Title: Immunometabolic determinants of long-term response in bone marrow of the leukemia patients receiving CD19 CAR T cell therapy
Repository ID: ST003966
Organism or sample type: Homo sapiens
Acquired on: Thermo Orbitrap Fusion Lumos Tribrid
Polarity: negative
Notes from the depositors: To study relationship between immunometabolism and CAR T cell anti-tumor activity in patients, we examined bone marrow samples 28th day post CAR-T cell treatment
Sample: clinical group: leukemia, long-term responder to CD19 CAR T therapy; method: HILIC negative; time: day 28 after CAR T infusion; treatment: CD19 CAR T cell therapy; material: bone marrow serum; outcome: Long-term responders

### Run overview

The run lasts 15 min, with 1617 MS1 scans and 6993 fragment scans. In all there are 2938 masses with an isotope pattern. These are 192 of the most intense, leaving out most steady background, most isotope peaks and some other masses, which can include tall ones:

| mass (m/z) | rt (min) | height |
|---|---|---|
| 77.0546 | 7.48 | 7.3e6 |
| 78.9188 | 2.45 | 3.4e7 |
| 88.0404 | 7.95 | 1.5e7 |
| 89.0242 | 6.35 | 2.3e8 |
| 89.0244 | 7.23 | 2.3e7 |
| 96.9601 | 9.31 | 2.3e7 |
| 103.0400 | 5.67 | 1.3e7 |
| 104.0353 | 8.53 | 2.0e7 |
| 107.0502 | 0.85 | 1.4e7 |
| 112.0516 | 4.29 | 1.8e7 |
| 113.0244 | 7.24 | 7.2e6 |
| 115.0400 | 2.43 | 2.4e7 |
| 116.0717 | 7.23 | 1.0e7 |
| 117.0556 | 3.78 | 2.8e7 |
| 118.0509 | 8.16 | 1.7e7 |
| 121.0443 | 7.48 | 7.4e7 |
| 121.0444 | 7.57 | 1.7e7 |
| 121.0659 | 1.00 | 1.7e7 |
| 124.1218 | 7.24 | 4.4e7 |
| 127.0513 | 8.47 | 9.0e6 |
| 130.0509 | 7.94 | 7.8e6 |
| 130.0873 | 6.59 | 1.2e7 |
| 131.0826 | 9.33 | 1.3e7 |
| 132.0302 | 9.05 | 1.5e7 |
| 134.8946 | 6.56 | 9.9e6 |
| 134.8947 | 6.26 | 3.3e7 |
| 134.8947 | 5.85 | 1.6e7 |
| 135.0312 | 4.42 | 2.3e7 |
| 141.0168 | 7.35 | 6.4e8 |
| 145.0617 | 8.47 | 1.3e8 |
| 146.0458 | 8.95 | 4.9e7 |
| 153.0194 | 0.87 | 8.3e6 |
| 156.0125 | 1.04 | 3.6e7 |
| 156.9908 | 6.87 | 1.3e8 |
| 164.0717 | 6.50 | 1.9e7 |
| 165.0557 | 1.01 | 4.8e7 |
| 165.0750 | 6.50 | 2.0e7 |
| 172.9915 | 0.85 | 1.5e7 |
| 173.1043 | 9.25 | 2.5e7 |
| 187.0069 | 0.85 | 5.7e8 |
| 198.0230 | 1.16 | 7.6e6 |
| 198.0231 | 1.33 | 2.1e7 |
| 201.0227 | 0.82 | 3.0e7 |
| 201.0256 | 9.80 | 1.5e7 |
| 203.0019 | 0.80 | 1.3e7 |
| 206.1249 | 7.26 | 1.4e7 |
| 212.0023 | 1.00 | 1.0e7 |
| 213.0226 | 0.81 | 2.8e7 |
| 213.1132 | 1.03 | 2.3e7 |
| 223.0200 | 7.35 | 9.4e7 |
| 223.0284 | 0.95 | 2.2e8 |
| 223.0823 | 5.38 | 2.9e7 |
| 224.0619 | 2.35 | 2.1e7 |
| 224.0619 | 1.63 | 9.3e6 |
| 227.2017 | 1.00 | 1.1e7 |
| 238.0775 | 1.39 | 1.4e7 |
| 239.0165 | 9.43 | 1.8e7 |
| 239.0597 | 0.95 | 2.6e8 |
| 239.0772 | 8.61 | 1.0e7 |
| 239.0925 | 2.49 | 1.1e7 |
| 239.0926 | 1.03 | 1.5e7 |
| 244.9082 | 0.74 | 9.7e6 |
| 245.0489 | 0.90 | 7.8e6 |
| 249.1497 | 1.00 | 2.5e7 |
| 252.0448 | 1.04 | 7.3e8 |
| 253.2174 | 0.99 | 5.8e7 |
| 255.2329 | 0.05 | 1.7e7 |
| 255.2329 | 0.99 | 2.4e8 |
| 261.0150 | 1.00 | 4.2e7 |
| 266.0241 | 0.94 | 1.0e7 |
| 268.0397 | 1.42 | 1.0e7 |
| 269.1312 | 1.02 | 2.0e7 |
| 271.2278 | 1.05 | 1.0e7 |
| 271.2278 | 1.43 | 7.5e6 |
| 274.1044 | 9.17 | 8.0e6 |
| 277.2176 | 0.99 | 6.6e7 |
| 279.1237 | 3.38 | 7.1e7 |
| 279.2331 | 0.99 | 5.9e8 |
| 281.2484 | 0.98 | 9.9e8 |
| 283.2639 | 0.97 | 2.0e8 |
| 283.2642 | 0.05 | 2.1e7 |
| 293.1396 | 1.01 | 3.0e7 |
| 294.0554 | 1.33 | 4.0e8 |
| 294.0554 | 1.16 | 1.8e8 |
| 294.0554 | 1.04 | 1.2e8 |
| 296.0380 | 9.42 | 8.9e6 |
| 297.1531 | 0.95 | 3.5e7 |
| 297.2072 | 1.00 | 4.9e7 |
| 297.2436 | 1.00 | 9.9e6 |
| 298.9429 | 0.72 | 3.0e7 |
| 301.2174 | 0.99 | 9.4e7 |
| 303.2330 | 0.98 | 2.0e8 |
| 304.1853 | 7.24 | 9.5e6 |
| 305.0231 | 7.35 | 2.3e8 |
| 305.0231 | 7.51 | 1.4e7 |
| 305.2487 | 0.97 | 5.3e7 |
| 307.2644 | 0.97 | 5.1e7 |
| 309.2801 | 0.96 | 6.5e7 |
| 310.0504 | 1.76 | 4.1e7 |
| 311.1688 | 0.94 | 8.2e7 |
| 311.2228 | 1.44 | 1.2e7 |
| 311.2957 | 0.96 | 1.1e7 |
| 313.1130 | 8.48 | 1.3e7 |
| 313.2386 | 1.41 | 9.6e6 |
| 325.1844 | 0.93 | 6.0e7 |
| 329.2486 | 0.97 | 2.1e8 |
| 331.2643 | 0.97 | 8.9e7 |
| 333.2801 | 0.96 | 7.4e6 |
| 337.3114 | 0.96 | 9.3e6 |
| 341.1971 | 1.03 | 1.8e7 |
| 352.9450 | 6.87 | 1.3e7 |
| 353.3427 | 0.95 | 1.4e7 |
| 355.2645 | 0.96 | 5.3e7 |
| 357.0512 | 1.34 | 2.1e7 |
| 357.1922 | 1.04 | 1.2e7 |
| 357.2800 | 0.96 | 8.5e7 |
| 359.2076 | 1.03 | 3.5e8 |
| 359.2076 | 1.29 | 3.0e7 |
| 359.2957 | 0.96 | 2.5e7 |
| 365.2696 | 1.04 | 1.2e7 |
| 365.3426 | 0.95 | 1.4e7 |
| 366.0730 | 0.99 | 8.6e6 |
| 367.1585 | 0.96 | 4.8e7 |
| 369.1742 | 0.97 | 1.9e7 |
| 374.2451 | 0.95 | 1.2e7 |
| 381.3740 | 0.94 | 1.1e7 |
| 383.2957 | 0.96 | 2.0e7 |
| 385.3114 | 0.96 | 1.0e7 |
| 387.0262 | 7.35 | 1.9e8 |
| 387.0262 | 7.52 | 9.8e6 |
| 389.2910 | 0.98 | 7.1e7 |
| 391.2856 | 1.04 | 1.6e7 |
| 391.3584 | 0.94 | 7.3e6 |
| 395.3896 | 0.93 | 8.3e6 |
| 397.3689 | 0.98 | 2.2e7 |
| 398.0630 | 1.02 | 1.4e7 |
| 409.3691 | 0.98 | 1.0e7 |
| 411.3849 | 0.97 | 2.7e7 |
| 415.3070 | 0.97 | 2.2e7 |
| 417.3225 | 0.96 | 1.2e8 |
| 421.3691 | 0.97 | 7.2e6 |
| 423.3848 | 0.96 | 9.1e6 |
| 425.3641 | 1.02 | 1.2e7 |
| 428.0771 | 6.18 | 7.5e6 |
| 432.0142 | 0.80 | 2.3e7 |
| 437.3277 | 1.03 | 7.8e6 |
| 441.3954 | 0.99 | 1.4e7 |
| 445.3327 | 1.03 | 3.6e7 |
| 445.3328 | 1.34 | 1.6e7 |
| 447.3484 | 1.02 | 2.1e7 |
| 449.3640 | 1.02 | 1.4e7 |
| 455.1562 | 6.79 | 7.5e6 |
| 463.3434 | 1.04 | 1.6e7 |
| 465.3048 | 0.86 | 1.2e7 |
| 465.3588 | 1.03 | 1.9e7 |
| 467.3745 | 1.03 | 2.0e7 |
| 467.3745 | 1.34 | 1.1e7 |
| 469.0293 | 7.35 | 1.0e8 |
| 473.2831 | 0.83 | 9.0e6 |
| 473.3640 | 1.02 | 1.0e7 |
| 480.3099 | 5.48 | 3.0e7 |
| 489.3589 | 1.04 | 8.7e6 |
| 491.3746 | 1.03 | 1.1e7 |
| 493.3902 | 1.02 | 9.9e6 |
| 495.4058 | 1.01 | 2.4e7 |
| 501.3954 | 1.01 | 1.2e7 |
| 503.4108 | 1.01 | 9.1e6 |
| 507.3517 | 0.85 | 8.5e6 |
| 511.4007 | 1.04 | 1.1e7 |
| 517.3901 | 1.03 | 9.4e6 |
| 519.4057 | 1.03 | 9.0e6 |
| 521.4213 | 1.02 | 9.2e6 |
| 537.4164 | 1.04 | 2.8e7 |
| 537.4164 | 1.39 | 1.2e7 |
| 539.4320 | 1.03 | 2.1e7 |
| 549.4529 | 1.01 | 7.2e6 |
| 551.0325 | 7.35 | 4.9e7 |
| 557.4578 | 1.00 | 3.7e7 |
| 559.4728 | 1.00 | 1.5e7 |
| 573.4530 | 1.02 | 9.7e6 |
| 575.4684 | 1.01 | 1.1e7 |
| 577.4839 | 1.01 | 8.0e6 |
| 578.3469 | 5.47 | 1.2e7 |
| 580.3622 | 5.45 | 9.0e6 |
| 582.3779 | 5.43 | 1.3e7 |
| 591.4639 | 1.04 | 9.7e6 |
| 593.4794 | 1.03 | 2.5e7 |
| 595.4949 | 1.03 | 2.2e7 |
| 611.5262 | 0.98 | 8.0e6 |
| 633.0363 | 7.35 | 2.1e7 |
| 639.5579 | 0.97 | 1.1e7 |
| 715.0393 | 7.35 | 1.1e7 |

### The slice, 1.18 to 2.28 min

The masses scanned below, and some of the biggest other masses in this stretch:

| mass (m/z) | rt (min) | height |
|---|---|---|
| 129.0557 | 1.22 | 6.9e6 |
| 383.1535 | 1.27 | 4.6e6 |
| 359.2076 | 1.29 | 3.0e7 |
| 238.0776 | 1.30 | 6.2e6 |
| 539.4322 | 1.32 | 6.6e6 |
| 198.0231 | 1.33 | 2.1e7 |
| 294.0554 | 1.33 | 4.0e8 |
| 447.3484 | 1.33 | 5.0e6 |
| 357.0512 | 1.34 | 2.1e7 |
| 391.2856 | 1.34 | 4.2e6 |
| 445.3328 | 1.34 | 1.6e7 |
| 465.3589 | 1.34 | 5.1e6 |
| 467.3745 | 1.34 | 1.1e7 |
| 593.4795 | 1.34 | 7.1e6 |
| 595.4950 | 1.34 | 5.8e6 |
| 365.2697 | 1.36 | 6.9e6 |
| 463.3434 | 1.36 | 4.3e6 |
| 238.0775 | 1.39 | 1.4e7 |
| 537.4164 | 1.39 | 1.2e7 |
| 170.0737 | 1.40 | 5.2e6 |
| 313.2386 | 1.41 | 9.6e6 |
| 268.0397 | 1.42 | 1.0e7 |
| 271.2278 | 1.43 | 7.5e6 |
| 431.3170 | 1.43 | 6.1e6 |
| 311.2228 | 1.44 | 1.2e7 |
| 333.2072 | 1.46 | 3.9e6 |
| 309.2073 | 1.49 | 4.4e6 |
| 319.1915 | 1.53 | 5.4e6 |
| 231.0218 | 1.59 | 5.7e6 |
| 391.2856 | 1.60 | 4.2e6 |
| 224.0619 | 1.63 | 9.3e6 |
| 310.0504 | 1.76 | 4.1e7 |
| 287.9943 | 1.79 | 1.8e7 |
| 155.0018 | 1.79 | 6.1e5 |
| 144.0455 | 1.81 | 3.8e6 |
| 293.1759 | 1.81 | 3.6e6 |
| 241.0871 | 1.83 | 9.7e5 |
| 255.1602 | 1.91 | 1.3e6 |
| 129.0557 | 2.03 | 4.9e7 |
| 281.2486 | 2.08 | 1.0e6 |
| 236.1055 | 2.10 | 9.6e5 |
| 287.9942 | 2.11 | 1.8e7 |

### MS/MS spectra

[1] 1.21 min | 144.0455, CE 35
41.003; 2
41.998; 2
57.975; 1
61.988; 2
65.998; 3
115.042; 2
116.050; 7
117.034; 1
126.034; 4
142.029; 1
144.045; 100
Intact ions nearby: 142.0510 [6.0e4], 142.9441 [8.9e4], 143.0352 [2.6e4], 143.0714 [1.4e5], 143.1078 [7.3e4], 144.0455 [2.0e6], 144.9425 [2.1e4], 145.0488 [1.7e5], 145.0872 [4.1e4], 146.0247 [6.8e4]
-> C9H7NO, [M-H]-: Indole-3-carboxaldehyde or an isomer (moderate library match). O=Cc1c[nH]c2ccccc12. (Organoheterocyclic compounds > Indoles and derivatives).
Peak assignments: 41.003: C2HO-; 65.998: C3NO- (C6H6 lost); 115.042: C8H5N-•; 116.050: C8H6N- (CO lost); 117.034: C8H5O- (HCN lost); 144.045: C9H6NO- precursor

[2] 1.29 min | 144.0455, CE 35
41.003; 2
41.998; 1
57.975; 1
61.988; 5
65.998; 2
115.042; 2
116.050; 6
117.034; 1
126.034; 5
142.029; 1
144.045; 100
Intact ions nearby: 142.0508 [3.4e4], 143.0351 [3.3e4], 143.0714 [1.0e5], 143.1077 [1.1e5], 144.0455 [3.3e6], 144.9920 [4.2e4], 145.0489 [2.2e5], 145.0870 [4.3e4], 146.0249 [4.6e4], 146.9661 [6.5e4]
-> Composition C9H6NO-; not identified further.
Peak assignments: 41.003: C2HO-; 41.998: CNO-; 65.998: C3NO- (C6H6 lost); 115.042: C8H5N-•; 116.050: C8H6N- (CO lost); 117.034: C8H5O- (HCN lost); 144.045: C9H6NO- precursor

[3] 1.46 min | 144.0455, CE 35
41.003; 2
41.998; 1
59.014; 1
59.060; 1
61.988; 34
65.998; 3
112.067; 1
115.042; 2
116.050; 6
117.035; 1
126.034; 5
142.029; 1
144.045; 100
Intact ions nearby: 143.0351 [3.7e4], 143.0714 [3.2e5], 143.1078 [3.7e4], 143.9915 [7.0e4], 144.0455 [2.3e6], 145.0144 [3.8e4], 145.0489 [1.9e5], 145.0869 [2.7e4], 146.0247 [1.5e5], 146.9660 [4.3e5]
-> Composition C9H6NO-; not identified further.

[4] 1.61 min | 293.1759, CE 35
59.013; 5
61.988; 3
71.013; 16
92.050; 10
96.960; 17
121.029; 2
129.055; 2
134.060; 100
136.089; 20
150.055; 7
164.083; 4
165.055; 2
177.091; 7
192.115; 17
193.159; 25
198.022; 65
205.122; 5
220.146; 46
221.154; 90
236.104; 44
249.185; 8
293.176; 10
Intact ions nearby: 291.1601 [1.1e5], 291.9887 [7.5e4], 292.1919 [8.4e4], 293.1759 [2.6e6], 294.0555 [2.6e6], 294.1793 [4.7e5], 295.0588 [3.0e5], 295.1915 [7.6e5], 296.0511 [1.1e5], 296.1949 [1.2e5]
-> Likely formula C17H26O4 ([M-H]-, ion C17H25O4-).
Peak assignments: 59.013: C2H3O2-; 71.013: C3H3O2-; 136.089: C9H12O-•; 177.091: C11H13O2-; 192.115: C12H16O2-•; 193.159: C13H21O-; 205.122: C13H17O2- (C4H8O2 lost); 220.146: C14H20O2-•; 221.154: C14H21O2- (C3H4O2 lost); 236.104: C13H16O4-•; 249.185: C16H25O2- (CO2 lost); 293.176: C17H25O4- precursor
Chance of each structure for C17H26O4 [M-H]-: CC(C)(C)C1=CC(O)(CCC(=O)O)C=C(C(C)(C)C)C1=O (24%); 2-(3,5-ditert-butyl-4-hydroxyphenoxy)propanoic acid, CC(Oc1cc(C(C)(C)C)c(O)c(C(C)(C)C)c1)C(=O)O (4%); something else (72%)

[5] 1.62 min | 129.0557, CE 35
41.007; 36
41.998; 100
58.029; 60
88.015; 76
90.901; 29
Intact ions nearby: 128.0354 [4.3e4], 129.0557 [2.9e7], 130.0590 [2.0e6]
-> Tentative composition C6H9O3-. Some main peaks are unassigned, so the spectrum may be mixed.

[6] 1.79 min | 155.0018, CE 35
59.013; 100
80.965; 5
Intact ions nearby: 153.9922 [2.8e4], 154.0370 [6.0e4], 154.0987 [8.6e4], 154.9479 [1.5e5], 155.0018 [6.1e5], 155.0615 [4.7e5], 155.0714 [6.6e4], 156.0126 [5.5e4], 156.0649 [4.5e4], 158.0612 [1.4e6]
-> Composition C3H7O5S-; not identified further. A better scan would help confirm this. The spectrum may be mixed.
Peak assignments: 59.013: C2H3O2- (CH4O3S lost); 80.965: HO3S- (C3H6O2 lost)

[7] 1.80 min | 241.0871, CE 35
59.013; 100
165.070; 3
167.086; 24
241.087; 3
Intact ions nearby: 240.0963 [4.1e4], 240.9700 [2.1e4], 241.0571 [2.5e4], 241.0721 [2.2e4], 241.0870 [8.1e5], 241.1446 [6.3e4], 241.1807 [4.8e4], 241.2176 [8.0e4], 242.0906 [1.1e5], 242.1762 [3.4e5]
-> Likely 2-benzhydryloxyacetic acid, O=C(O)COC(c1ccccc1)c1ccccc1 (C15H14O3, [M-H]-). Likely class: Benzene and substituted derivatives.
Peak assignments: 59.013: C2H3O2- acetate or sugar cross-ring ion; 167.086: C13H11- (C2H2O3 lost); 241.087: C15H13O3- precursor
Chance of each structure for C15H14O3 [M-H]-: 2-benzhydryloxyacetic acid, O=C(O)COC(c1ccccc1)c1ccccc1 (78%); something else (22%)

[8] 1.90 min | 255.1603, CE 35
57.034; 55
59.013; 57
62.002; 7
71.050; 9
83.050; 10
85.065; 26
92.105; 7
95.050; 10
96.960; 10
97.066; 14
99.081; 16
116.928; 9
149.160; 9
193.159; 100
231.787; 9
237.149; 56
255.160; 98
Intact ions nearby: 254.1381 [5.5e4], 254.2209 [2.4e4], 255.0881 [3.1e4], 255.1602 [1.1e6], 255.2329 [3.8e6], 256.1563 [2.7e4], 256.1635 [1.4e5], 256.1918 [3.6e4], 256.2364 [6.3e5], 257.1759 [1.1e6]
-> A weak lead: FA 14:2;O2, C14H24O4, [M-H]-. The spectrum may be mixed.
Peak assignments: 57.034: C3H5O-; 59.013: C2H3O2-; 71.050: C4H7O-; 83.050: C5H7O-; 85.065: C5H9O-; 95.050: C6H7O-; 97.066: C6H9O-; 99.081: C6H11O-; 193.159: C13H21O- (CH2O3 lost); 237.149: C14H21O3- (H2O lost); 255.160: C14H23O4- precursor

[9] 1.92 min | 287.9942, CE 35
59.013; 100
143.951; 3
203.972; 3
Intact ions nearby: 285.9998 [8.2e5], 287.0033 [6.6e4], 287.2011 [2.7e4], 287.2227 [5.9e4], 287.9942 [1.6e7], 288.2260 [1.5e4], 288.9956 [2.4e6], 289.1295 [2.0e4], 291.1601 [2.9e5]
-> Candidate ion formulas, none certain: C8H8N3O5P2- 0.28. Small ions: 59.013 C2H3O2-.

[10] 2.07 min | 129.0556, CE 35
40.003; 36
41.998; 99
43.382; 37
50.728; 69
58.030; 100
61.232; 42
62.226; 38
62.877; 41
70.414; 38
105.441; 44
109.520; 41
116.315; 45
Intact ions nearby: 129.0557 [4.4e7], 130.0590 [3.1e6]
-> Composition C6H9O3-; not identified further. Some main peaks are unassigned, so the spectrum may be mixed.

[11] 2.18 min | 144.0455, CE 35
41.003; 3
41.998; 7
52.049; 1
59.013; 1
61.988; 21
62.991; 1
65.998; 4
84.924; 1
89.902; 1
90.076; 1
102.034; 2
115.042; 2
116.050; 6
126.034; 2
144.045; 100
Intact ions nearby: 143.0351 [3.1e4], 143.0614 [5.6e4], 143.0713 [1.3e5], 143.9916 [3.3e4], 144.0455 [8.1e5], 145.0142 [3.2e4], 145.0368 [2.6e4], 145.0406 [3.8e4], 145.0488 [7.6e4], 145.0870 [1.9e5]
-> Composition C9H6NO-; not identified further.

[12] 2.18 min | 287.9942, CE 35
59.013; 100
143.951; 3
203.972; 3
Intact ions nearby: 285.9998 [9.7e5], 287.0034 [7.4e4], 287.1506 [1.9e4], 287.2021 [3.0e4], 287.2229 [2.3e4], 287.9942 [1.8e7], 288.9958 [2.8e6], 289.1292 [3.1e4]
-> Candidate ion formulas, none certain: C8H8N3O5P2- 0.44. Small ions: 59.013 C2H3O2-.

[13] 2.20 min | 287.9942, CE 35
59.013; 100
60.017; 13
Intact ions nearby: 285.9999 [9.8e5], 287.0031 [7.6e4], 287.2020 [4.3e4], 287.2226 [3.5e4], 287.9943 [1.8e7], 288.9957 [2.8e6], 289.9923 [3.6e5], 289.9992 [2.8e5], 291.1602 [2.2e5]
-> Candidate ion formulas, none certain: C8H8N3O5P2- 0.15. Small ions: 59.013 C2H3O2-.

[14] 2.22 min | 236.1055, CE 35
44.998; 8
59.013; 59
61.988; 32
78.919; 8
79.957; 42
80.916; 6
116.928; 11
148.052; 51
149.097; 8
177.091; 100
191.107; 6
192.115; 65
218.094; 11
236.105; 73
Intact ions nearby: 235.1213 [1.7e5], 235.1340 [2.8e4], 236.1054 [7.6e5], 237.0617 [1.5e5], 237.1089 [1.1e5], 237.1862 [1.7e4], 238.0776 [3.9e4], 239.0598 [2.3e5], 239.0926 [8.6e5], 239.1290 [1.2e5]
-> Candidate ion formulas, none certain: C9H19NO4P- 0.19. Precursor loses H2O to 218.094, CO2 to 192.115. Small ions: 59.013 C2H3O2-.

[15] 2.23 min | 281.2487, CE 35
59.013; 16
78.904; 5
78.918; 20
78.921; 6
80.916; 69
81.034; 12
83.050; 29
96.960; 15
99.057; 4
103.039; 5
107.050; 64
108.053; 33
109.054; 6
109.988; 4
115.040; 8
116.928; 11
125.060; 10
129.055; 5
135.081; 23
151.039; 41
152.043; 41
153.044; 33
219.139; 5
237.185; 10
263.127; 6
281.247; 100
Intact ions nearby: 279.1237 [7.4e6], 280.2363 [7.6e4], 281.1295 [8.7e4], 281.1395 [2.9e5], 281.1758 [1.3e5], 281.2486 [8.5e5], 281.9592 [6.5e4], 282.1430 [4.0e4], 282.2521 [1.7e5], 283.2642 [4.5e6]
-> Composition C18H33O2-; not identified further. A better scan would help confirm this. Some main peaks are unassigned, so the spectrum may be mixed.

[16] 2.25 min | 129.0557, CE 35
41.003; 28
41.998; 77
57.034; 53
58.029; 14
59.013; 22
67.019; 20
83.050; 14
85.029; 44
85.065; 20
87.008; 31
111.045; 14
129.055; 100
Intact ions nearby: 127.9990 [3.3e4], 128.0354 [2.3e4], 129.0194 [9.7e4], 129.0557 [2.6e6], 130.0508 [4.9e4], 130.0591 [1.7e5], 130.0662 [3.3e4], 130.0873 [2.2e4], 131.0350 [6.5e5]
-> Composition C6H9O3-; not identified further.
Peak assignments: 41.003: C2HO- (C4H8O2 lost); 57.034: C3H5O- (C3H4O2 lost); 59.013: C2H3O2- (C4H6O lost); 67.019: C4H3O- (C2H6O2 lost); 83.050: C5H7O- (CH2O2 lost); 85.029: C4H5O2- (C2H4O lost); 85.065: C5H9O- (CO2 lost); 87.008: C3H3O3- (C3H6 lost); 111.045: C6H7O2- (H2O lost); 129.055: C6H9O3- precursor

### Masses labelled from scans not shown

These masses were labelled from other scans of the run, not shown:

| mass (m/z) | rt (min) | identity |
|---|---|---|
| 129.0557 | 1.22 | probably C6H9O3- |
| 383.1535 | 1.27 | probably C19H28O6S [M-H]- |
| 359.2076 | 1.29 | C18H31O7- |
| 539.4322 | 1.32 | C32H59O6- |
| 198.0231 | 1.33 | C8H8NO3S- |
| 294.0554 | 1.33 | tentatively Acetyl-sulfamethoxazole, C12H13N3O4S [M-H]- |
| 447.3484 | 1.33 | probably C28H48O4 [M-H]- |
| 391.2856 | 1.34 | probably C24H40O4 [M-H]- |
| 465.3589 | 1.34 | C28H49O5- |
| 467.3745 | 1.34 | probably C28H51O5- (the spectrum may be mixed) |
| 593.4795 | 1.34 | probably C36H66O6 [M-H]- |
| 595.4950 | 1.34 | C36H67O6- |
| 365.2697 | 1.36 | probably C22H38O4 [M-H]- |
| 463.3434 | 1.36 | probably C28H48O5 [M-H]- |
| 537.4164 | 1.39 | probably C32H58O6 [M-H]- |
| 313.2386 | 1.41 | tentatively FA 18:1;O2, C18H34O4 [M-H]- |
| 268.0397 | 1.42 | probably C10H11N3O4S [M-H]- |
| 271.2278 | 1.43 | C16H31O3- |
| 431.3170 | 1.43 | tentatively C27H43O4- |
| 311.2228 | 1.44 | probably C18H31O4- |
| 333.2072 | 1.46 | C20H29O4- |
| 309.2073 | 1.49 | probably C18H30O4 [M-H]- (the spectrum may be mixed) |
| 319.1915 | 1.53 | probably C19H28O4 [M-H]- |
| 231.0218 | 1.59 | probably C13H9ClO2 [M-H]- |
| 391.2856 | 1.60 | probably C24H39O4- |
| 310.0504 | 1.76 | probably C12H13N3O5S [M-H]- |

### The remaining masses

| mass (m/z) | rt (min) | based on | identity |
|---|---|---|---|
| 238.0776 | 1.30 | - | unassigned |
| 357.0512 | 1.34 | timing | probably [M+NO3]- of the molecule that gives 294.0554 (tentatively Acetyl-sulfamethoxazole) |
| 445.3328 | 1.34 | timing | probably [M-H-H2O]- of the molecule that gives 463.3434 (C28H48O5) |
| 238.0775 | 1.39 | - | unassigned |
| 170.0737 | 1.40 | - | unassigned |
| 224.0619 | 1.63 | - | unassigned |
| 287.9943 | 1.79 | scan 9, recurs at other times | unassigned (perhaps background, or a peak's tail) |
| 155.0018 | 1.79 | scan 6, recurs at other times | probably C3H7O5S- (the spectrum may be mixed) (perhaps background, or a peak's tail) |
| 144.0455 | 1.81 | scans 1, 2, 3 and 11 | tentatively Indole-3-carboxaldehyde or an isomer, C9H7NO [M-H]- |
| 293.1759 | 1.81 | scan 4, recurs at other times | probably C17H26O4 [M-H]- (perhaps background, or a peak's tail) |
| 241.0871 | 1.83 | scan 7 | likely 2-benzhydryloxyacetic acid, C15H14O3 [M-H]- |
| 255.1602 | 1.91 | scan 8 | tentatively FA 14:2;O2, C14H24O4 [M-H]- (the spectrum may be mixed) |
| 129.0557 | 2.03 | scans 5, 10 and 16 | tentatively C6H9O3- (the spectrum may be mixed) |
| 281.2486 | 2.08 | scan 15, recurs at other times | probably C18H33O2- (the spectrum may be mixed) (perhaps background, or a peak's tail) |
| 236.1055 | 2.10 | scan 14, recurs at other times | unassigned (perhaps background, or a peak's tail) |
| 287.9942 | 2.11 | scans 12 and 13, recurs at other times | unassigned (perhaps background, or a peak's tail) |

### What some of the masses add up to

- At 1.33 min, 2 masses probably come from one molecule, tentatively Acetyl-sulfamethoxazole (C12H13N3O4S): 294.0554 [M-H]- and 357.0512 [M+NO3]-.
- At 1.36 min, 2 masses probably come from one molecule, C28H48O5: 463.3434 [M-H]- and 445.3328 [M-H-H2O]-.